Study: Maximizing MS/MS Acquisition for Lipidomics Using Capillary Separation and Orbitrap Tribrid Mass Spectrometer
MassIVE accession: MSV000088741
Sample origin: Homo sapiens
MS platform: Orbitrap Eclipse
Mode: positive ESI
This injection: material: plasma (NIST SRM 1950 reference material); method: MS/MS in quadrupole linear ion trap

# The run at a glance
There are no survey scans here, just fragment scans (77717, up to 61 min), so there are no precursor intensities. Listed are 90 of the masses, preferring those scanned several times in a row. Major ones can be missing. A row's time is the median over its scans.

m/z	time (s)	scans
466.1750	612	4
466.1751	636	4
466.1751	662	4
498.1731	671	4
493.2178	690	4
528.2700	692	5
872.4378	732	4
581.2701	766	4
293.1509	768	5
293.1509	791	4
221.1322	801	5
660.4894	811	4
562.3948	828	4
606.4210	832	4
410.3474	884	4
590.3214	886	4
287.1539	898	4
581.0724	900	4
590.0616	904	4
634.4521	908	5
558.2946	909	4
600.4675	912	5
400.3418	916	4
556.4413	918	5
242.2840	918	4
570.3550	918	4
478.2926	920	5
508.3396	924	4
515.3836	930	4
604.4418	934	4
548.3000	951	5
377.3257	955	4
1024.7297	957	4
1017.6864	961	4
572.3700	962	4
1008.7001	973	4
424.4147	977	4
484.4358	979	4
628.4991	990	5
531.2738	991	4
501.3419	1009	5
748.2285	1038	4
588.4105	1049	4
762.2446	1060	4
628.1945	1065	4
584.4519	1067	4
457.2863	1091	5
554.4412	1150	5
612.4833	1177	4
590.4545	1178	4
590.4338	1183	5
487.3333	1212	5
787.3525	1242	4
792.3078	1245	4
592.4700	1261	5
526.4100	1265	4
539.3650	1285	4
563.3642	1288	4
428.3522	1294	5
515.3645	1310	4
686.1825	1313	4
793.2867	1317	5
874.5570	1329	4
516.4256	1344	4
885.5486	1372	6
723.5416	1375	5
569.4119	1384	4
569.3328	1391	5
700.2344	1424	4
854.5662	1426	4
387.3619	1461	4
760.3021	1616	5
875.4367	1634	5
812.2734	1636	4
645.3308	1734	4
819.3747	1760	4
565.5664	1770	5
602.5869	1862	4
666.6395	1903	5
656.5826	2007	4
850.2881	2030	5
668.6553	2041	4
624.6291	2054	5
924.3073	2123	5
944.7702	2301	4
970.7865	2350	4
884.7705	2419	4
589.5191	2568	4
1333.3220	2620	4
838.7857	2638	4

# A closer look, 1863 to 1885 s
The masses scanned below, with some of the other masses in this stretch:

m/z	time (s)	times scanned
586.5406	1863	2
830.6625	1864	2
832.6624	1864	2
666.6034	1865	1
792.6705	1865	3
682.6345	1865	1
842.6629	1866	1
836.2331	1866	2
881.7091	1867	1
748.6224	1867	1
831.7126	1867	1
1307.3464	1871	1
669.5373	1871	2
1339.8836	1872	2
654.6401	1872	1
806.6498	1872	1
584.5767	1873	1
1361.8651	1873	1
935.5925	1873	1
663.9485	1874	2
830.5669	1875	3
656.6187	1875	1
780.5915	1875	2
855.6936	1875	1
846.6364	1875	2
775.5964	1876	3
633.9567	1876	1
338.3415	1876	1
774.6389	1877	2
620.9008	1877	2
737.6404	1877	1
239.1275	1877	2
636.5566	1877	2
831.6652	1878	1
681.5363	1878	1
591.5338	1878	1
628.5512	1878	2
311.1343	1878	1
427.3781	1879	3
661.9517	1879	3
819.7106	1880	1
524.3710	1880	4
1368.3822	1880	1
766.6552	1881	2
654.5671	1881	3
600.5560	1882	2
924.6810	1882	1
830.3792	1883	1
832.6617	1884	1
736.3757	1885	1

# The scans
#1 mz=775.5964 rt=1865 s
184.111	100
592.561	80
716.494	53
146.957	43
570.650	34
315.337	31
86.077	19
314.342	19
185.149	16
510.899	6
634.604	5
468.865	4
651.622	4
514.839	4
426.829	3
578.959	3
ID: Probably PC 34:2, C42H80NO8P, as [M+NH4]+.

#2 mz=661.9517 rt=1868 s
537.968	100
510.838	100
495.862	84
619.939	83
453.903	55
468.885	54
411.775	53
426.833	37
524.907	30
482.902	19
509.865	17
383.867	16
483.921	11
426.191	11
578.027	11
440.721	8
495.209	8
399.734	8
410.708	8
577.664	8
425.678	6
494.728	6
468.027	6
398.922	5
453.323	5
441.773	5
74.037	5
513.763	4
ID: Reads as inorganic or metal-containing ion.

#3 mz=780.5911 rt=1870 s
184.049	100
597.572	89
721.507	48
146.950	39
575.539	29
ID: A weak lead: PE 40:3, C45H84NO8P, [M+H-H2O]+.
Peak assignments:
575.539 C38H71O3+

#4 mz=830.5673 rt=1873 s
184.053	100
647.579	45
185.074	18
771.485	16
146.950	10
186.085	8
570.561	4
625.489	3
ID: Ion formula probably C46H82NNaO8P+.

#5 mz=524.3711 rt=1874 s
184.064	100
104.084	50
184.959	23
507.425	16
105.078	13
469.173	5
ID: Ion formula probably C26H55NO7P+.

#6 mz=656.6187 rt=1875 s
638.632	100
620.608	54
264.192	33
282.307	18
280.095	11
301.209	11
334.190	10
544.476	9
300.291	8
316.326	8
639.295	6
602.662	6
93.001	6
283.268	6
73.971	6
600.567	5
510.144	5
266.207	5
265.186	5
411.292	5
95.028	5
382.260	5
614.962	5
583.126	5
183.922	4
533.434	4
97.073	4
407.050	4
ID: Ion formula probably C40H82NO5+. Some main peaks are unassigned, so the spectrum may be mixed.

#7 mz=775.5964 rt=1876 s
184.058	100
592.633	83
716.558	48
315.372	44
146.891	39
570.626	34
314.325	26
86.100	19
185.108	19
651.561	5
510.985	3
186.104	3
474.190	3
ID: Ion formula probably C42H84N2O8P+.

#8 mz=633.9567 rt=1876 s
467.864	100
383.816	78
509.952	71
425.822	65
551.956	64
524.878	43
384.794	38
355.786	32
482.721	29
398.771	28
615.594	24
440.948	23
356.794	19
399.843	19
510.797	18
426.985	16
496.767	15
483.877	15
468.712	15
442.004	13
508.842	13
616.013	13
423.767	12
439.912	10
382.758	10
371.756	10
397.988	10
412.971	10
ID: Reads as inorganic or metal-containing ion.

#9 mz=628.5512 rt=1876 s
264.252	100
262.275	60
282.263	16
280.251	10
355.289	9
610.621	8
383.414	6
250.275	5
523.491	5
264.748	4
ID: Composition C37H74NO6+; not identified further. This scan alone may not settle the call. Some main peaks are unassigned, so the spectrum may be mixed.

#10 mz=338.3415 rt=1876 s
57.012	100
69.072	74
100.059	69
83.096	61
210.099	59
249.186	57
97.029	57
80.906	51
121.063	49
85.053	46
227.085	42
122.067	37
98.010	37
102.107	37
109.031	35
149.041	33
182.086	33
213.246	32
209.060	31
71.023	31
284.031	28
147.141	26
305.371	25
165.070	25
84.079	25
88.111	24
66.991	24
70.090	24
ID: No confident match or formula.

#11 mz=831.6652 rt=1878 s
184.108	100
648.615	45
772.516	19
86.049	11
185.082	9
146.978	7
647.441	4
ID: Ion formula probably C47H93NO8P+. The selected precursor is its M+1 isotope peak.

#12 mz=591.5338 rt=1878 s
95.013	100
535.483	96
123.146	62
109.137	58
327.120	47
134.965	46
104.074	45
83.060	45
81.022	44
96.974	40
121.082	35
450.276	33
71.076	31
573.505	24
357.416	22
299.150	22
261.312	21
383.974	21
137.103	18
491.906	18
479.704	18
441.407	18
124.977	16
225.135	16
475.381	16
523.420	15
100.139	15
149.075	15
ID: Not annotated.

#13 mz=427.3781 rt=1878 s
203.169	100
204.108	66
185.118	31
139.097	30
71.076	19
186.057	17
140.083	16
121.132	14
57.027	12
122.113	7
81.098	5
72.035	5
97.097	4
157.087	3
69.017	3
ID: Ion formula probably C26H51O4+. Some main peaks are unassigned, so the spectrum may be mixed.

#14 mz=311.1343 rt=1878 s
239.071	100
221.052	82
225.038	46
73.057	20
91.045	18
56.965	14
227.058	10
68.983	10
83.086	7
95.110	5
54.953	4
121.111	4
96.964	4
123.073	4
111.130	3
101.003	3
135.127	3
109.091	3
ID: Reads as siloxane background ion. This scan alone may not settle the call.

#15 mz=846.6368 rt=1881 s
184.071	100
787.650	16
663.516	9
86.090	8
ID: Ion formula probably C50H89NO7P+.

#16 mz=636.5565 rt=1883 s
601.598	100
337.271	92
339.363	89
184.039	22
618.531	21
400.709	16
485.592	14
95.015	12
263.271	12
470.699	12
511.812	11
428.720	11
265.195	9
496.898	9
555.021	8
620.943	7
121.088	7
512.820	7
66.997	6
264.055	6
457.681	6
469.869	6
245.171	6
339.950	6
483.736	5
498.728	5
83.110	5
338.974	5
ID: Ion formula probably C39H74NO5+.

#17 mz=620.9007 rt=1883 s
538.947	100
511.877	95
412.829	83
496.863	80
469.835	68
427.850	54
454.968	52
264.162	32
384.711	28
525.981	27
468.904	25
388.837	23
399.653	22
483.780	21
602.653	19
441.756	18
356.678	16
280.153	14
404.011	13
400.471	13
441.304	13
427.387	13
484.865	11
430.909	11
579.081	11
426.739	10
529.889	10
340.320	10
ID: Reads as inorganic or metal-containing ion.

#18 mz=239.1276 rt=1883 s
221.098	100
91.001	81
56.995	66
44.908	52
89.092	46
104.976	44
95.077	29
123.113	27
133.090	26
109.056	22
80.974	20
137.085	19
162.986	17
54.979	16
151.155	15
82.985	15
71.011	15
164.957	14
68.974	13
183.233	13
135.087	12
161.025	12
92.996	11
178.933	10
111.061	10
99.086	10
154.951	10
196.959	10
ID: Unknown.

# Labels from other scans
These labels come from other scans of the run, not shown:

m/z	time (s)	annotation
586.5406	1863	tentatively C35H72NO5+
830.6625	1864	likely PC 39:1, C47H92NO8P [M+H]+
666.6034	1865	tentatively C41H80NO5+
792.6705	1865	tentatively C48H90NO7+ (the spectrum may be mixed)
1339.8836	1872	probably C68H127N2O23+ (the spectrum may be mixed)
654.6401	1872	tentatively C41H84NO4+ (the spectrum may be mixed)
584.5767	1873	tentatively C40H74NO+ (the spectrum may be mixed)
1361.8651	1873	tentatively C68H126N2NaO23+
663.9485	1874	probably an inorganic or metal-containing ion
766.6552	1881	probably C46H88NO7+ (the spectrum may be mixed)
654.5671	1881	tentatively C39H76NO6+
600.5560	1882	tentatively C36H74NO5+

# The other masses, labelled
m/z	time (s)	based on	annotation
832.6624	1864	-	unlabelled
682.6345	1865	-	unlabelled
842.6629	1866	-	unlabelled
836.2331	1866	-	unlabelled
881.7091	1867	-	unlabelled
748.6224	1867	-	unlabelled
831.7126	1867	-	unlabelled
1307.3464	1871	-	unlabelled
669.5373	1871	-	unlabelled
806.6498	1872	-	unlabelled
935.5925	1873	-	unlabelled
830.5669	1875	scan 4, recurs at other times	tentatively C46H82NNaO8P+ (perhaps background, or a peak's tail)
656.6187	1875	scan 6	tentatively C40H82NO5+ (the spectrum may be mixed)
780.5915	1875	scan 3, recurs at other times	tentatively PE 40:3, C45H84NO8P [M+H-H2O]+ (perhaps background, or a peak's tail)
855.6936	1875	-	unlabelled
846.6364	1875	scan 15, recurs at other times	tentatively C50H89NO7P+ (perhaps background, or a peak's tail)
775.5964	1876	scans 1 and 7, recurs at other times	likely PC 34:2, C42H80NO8P [M+NH4]+ (perhaps background, or a peak's tail)
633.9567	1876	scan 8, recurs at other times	probably an inorganic or metal-containing ion (perhaps background, or a peak's tail)
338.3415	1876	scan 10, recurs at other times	unlabelled (perhaps background, or a peak's tail)
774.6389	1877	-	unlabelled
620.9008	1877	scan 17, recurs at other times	probably an inorganic or metal-containing ion (perhaps background, or a peak's tail)
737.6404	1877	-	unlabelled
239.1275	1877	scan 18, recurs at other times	unlabelled (perhaps background, or a peak's tail)
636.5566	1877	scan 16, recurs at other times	tentatively C39H74NO5+ (perhaps background, or a peak's tail)
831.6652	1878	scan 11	perhaps an isotope peak of C47H93NO8P+
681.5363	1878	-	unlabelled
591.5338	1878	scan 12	unlabelled
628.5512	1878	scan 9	probably C37H74NO6+ (the spectrum may be mixed)
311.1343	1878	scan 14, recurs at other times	probably a siloxane background ion (perhaps background, or a peak's tail)
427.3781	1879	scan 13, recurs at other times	tentatively C26H51O4+ (the spectrum may be mixed) (perhaps background, or a peak's tail)
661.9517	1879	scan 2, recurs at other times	probably an inorganic or metal-containing ion (perhaps background, or a peak's tail)
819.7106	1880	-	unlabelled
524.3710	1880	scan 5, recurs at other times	tentatively C26H55NO7P+ (perhaps background, or a peak's tail)
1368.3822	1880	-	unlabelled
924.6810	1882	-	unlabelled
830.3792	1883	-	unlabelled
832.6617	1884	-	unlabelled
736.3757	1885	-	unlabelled